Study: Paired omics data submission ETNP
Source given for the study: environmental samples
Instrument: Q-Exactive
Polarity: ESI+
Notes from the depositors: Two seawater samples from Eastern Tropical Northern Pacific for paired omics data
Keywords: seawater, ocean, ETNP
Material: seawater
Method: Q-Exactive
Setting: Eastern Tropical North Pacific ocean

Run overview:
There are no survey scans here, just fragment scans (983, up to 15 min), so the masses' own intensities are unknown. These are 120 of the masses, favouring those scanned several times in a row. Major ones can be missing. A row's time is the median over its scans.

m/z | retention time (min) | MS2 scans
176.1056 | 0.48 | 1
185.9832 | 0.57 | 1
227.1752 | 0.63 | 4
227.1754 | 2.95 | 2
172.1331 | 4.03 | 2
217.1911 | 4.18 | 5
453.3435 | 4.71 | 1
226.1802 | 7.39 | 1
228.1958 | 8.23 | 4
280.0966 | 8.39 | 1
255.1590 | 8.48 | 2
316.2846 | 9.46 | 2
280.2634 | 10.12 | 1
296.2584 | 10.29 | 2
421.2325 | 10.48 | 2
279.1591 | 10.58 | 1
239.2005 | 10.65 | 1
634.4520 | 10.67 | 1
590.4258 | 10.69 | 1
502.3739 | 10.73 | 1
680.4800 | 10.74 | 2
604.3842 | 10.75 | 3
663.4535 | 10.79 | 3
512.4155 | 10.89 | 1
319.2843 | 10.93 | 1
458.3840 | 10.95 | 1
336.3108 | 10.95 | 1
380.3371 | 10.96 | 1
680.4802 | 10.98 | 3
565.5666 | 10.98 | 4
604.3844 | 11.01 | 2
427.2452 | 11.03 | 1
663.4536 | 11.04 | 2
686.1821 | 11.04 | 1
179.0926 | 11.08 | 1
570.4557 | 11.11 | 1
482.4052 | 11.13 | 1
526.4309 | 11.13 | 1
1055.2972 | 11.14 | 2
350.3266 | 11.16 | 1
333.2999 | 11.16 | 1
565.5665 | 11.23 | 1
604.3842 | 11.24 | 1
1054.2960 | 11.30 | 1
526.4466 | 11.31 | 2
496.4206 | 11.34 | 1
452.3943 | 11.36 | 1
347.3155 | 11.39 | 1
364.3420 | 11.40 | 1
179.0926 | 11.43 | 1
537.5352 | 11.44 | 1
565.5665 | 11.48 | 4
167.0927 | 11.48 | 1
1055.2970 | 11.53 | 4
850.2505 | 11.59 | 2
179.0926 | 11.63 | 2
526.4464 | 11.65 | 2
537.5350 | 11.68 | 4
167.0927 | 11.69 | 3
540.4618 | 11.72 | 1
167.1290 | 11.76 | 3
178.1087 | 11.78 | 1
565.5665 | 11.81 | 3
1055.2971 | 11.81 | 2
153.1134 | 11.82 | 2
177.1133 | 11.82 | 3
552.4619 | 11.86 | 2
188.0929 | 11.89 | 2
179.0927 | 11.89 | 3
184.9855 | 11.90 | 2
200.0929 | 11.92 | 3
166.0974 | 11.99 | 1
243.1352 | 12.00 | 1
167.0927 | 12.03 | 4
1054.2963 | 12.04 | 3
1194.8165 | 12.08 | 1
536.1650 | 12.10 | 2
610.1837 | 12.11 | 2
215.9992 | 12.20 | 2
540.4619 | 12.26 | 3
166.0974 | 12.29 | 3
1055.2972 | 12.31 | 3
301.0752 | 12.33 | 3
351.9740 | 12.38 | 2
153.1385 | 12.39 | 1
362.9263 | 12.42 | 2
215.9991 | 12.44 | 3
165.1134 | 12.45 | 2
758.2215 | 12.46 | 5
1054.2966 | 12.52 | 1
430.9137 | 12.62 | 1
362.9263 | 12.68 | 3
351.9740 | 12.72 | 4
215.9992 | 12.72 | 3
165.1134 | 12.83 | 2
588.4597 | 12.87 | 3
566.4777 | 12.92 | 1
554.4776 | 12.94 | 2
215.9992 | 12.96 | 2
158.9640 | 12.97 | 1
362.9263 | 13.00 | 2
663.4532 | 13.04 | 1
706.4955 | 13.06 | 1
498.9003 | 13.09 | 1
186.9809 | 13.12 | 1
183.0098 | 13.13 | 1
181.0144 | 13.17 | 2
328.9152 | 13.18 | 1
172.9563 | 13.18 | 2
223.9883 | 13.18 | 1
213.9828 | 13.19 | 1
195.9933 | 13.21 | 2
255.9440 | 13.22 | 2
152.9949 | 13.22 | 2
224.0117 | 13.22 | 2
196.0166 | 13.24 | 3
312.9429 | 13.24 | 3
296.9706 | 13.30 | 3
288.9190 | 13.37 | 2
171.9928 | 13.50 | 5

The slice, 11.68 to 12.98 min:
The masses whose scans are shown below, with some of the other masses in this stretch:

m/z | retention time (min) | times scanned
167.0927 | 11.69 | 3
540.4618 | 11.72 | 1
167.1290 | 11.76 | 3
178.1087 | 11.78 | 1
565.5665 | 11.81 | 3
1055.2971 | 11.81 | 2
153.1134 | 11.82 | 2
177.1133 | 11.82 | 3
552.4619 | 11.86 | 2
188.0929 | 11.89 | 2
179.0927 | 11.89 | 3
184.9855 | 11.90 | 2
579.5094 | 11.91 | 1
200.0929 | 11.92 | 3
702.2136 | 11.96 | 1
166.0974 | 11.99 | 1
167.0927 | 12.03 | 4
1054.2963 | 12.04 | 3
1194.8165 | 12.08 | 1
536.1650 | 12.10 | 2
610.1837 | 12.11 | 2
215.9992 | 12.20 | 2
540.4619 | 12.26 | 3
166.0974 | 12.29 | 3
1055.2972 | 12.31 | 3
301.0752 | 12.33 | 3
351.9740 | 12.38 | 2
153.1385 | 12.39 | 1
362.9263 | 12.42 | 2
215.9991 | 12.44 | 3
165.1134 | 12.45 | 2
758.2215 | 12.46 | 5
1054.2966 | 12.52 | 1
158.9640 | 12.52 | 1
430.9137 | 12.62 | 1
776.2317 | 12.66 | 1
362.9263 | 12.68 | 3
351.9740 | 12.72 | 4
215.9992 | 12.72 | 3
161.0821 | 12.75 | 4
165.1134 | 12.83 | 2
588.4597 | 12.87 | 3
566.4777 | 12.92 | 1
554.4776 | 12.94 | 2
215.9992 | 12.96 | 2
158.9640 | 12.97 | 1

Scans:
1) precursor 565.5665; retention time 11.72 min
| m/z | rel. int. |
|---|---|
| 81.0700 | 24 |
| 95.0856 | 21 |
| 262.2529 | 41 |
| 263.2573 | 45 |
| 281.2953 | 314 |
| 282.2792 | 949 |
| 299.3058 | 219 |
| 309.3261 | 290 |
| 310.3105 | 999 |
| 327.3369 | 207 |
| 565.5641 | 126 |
Likely N-[2-(hexadecanoylamino)ethyl]octadecanamide, CCCCCCCCCCCCCCCCCC(=O)NCCNC(=O)CCCCCCCCCCCCCCC or a close isomer (C36H72N2O2, [M+H]+). Estimated probability 0.73. Likely class: Fatty Acyls.
Annotated peaks: 262.2529 C18H32N+; 281.2953 C18H37N2+; 282.2792 C18H36NO+; 299.3058 C18H39N2O+; 309.3261 C20H41N2+; 310.3105 C20H40NO+; 327.3369 C20H43N2O+; 565.5641 C36H73N2O2+ (precursor)

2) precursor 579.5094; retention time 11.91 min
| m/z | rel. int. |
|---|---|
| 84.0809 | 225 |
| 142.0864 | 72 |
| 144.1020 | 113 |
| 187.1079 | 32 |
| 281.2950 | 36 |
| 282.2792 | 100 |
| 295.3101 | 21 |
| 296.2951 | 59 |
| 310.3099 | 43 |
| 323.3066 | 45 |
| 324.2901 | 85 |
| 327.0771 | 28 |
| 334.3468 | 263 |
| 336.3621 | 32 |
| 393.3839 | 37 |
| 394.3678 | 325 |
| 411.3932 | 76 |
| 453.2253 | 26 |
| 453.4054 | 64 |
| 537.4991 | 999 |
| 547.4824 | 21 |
Best ion formula, uncertain: C35H67N2O4+. Estimated probability 0.71.
Annotated peaks: 84.0809 C5H10N+; 142.0864 C7H12NO2+; 144.1020 C7H14NO2+; 282.2792 C18H36NO+; 296.2951 C19H38NO+; 310.3099 C20H40NO+; 323.3066 C20H39N2O+; 324.2901 C20H38NO2+; 334.3468 C23H44N+; 394.3678 C25H48NO2+ loss of C10H19NO2; 453.4054 C27H53N2O3+ loss of C8H14O; 537.4991 C33H65N2O3+ loss of C2H2O

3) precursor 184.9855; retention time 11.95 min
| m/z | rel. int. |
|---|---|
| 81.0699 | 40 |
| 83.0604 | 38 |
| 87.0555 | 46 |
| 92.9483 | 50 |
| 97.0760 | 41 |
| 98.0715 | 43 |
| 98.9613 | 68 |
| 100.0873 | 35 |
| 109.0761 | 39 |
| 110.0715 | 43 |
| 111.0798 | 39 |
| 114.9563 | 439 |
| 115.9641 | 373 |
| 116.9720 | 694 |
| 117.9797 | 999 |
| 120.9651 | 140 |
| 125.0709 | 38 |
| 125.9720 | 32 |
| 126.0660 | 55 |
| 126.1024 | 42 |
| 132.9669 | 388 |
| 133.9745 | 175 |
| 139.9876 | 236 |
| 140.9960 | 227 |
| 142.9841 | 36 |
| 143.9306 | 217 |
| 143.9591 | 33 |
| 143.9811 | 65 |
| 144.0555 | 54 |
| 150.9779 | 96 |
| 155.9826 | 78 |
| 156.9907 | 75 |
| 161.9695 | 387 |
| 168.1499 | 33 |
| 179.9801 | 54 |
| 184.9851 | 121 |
Reads as inorganic or metal-containing ion. Estimated probability 0.80.

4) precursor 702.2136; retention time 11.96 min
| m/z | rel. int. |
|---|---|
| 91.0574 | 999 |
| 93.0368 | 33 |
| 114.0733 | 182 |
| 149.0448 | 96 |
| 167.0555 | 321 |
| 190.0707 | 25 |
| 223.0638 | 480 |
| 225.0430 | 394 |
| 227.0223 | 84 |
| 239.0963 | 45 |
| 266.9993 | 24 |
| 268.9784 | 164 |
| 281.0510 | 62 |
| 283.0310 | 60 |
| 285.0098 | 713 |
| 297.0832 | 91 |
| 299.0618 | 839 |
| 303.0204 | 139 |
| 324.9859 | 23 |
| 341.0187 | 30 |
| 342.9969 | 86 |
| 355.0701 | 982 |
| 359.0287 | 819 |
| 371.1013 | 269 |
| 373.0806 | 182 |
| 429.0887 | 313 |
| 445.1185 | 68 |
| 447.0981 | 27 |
Reads as siloxane background ion. Estimated probability 0.95.

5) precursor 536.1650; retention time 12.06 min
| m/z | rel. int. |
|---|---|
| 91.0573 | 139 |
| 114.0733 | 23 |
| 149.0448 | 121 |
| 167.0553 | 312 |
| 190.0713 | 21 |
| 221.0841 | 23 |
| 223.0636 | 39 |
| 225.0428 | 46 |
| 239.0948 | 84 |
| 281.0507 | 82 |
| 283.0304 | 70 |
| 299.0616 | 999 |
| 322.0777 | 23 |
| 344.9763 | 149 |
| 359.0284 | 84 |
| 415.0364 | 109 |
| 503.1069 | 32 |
Reads as siloxane background ion. Estimated probability 0.95.

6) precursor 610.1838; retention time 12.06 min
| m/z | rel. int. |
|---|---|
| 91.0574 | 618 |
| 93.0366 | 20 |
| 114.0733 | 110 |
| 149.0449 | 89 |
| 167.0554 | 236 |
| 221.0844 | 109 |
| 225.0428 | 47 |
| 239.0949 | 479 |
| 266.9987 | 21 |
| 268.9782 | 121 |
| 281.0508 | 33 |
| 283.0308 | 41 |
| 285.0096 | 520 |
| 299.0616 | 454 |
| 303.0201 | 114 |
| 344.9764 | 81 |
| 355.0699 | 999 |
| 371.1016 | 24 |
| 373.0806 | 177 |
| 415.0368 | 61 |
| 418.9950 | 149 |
Reads as siloxane background ion. Estimated probability 0.95.

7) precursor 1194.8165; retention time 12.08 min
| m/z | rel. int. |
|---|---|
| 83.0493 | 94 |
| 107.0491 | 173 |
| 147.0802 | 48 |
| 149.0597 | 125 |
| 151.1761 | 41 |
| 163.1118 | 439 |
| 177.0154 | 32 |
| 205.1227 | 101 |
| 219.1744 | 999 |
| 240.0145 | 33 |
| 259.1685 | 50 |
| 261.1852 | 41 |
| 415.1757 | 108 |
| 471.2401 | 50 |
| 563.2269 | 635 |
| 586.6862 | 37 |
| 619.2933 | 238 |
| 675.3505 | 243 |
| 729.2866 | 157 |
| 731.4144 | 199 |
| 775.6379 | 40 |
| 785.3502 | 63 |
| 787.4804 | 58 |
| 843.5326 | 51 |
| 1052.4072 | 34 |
Likely Antioxidant 1010, CC(C)(C)c1cc(CCC(=O)OCC(COC(=O)CCc2cc(C(C)(C)C)c(O)c(C(C)(C)C)c2)(COC(=O)CCc2cc(C(C)(C)C)c(O)c(C(C)(C)C)c2)COC(=O)CCc2cc(C(C)(C)C)c(O)c(C(C)(C)C)c2)cc(C(C)(C)C)c1O (C73H108O12, [M+NH4]+). Estimated probability 0.85.
Annotated peaks: 83.0493 C5H7O+; 107.0491 C7H7O+ hydroxybenzyl; 147.0802 C10H11O+; 149.0597 C9H9O2+; 163.1118 C11H15O+; 205.1227 C13H17O2+; 219.1744 C15H23O+ from *Cc1cc(C(C)(C)C)c(O)c(C(C)(C)C)c1; 259.1685 C17H23O2+; 261.1852 C17H25O2+ from *C(=O)CCc1cc(C(C)(C)C)c(O)c(C(C)(C)C)c1; 415.1757 C23H27O7+; 731.4144 C44H59O9+
Ranked candidates for C73H108O12 [M+NH4]+: 85% Antioxidant 1010, CC(C)(C)c1cc(CCC(=O)OCC(COC(=O)CCc2cc(C(C)(C)C)c(O)c(C(C)(C)C)c2)(COC(=O)CCc2cc(C(C)(C)C)c(O)c(C(C)(C)C)c2)COC(=O)CCc2cc(C(C)(C)C)c(O)c(C(C)(C)C)c2)cc(C(C)(C)C)c1O; 15% none of these

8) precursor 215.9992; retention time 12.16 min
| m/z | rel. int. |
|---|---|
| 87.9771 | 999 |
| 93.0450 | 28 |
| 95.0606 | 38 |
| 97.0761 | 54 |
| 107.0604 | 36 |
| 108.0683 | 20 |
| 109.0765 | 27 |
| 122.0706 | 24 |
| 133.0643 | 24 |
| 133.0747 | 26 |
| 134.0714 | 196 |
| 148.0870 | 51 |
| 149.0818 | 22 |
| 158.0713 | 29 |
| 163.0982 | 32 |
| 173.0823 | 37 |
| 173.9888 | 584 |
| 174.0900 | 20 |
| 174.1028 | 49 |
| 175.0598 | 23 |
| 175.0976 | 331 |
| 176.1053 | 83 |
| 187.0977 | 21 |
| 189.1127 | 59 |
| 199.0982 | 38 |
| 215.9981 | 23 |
Neutral losses: C2H2O to 173.9888.

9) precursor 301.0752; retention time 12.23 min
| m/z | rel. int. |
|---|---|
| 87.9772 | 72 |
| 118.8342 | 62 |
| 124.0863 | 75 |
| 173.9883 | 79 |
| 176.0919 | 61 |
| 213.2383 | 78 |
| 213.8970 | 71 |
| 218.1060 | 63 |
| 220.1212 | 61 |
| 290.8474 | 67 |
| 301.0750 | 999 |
[M+H]+ of C14H12N4O2S; best candidate, uncertain: Sulfaquinoxaline, Nc1ccc(S(=O)(=O)Nc2cnc3ccccc3n2)cc1.

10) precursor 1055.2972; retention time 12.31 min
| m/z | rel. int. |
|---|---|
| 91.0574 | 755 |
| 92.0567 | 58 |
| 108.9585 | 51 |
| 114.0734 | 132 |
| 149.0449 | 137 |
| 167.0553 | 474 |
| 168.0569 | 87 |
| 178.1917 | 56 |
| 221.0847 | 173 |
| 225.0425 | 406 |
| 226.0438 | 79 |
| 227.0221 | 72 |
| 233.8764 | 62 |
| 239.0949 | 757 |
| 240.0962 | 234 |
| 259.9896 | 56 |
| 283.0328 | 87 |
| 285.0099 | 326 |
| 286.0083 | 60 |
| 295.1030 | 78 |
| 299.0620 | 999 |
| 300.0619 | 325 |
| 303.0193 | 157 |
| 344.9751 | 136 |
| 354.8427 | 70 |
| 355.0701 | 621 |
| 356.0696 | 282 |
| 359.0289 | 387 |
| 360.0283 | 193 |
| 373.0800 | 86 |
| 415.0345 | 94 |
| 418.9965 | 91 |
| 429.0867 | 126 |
Reads as siloxane background ion. Estimated probability 0.95.

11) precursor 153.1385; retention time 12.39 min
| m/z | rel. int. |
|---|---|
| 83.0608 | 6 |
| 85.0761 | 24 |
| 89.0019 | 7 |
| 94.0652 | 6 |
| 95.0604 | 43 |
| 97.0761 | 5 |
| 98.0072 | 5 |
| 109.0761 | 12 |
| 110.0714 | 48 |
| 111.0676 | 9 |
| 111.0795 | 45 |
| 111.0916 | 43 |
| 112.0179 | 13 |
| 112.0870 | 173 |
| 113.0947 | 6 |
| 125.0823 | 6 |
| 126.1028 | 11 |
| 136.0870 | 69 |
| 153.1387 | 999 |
Best ion formula, uncertain: C9H17N2+. This spectrum alone may not be enough to confirm it.

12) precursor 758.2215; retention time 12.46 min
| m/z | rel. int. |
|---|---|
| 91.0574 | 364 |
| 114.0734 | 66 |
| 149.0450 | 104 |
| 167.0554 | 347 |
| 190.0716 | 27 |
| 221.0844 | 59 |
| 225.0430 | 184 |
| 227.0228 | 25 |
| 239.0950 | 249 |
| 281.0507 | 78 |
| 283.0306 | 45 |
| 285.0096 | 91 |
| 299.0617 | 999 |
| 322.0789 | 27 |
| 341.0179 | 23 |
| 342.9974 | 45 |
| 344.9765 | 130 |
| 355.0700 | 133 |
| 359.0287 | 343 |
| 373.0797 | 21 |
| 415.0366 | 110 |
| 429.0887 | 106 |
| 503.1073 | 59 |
Reads as siloxane background ion. Estimated probability 0.95.

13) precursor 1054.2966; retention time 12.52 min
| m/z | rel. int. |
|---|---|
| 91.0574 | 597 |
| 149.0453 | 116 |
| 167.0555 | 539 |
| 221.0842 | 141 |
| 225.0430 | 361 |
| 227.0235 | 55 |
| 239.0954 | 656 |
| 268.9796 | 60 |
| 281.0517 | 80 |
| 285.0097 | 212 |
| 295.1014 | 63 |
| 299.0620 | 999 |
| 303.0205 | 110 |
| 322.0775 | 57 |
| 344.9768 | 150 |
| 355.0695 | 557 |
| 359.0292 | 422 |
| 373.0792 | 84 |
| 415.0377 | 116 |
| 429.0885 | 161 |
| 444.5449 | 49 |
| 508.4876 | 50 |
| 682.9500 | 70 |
Reads as siloxane background ion. Estimated probability 0.95.

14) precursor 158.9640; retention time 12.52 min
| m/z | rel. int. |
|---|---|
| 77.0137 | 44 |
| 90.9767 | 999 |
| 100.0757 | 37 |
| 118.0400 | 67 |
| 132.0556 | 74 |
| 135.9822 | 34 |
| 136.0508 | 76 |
No annotation.

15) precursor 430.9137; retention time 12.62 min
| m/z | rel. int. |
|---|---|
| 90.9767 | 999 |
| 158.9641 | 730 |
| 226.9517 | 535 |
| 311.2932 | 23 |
Reads as salt cluster ion. Estimated probability 0.84.

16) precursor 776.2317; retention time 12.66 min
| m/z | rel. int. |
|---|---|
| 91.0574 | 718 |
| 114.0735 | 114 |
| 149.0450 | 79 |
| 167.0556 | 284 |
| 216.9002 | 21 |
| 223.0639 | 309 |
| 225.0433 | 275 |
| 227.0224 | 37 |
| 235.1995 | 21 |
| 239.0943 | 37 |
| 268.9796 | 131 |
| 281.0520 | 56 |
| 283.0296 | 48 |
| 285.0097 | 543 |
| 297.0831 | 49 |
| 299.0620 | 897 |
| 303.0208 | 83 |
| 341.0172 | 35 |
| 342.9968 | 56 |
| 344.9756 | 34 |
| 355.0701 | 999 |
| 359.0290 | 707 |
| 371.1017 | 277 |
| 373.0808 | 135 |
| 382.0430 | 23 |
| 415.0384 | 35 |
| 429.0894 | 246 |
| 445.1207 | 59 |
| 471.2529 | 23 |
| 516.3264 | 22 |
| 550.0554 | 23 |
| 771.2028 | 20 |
Reads as siloxane background ion. Estimated probability 0.95.

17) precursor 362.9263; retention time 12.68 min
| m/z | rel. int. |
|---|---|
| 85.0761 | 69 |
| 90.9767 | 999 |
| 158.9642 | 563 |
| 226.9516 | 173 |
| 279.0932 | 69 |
Reads as salt cluster ion. Estimated probability 0.80.

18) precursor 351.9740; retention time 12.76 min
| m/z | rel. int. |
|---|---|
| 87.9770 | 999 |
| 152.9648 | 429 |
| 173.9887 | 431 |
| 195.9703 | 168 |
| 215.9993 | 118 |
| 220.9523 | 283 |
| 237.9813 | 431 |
Reads as inorganic or metal-containing ion. Estimated probability 0.80.

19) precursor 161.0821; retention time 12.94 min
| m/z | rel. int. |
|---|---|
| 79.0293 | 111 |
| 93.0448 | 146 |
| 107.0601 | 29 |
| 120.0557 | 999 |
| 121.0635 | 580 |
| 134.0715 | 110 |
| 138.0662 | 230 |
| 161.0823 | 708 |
The ion is C8H9N4+. Estimated probability 1.00.
Annotated peaks: 79.0293 C4H3N2+ loss of C4H6N2; 93.0448 C5H5N2+ loss of C3H4N2; 120.0557 C6H6N3+ loss of C2H3N; 121.0635 C6H7N3+•; 134.0715 C7H8N3+ loss of HCN; 161.0823 C8H9N4+ (precursor)

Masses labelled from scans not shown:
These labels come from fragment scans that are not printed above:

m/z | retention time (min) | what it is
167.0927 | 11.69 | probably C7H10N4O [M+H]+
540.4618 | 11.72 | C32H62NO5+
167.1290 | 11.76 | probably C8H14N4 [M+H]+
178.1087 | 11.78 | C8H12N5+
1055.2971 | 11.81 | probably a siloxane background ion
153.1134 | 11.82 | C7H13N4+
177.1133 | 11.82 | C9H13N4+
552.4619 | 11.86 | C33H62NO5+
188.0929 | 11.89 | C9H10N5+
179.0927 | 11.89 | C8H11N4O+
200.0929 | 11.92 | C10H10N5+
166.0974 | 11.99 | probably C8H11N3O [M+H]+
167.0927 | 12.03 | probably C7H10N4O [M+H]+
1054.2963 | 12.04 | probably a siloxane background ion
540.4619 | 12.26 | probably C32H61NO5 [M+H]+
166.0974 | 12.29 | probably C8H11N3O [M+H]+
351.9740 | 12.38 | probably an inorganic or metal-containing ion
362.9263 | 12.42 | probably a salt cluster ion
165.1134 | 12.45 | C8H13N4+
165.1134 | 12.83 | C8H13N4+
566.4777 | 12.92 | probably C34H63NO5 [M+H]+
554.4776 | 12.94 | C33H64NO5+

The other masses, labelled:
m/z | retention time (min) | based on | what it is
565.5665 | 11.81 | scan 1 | likely N-[2-(hexadecanoylamino)ethyl]octadecanamide or an isomer, C36H72N2O2 [M+H]+, usually a lab contaminant
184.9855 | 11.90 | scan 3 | probably an inorganic or metal-containing ion
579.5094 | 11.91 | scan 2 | tentatively C35H67N2O4+
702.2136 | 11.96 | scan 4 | probably a siloxane background ion
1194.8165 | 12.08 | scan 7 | likely Antioxidant 1010, C73H108O12 [M+NH4]+, usually a lab contaminant
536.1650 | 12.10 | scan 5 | probably a siloxane background ion
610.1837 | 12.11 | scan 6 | probably a siloxane background ion
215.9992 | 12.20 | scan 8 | unlabelled
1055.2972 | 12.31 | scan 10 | probably a siloxane background ion
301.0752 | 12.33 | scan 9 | tentatively Sulfaquinoxaline, C14H12N4O2S [M+H]+, often an added standard
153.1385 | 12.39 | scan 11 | tentatively C9H17N2+
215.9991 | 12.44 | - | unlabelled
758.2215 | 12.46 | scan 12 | probably a siloxane background ion
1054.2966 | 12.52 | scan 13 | probably a siloxane background ion
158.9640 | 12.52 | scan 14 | unlabelled
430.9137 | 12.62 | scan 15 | probably a salt cluster ion
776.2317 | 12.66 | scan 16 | probably a siloxane background ion
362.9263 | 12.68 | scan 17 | probably a salt cluster ion
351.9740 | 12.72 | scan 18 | probably an inorganic or metal-containing ion
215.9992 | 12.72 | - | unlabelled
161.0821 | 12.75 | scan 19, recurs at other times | C8H9N4+ (perhaps background, or a peak's tail)
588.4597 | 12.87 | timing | probably [M+Na]+ of the molecule that gives 566.4777 (C34H63NO5)
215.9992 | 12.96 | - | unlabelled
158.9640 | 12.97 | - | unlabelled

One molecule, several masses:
- At 12.92 min, 2 masses probably come from one molecule, C34H63NO5: 566.4777 [M+H]+ and 588.4597 [M+Na]+.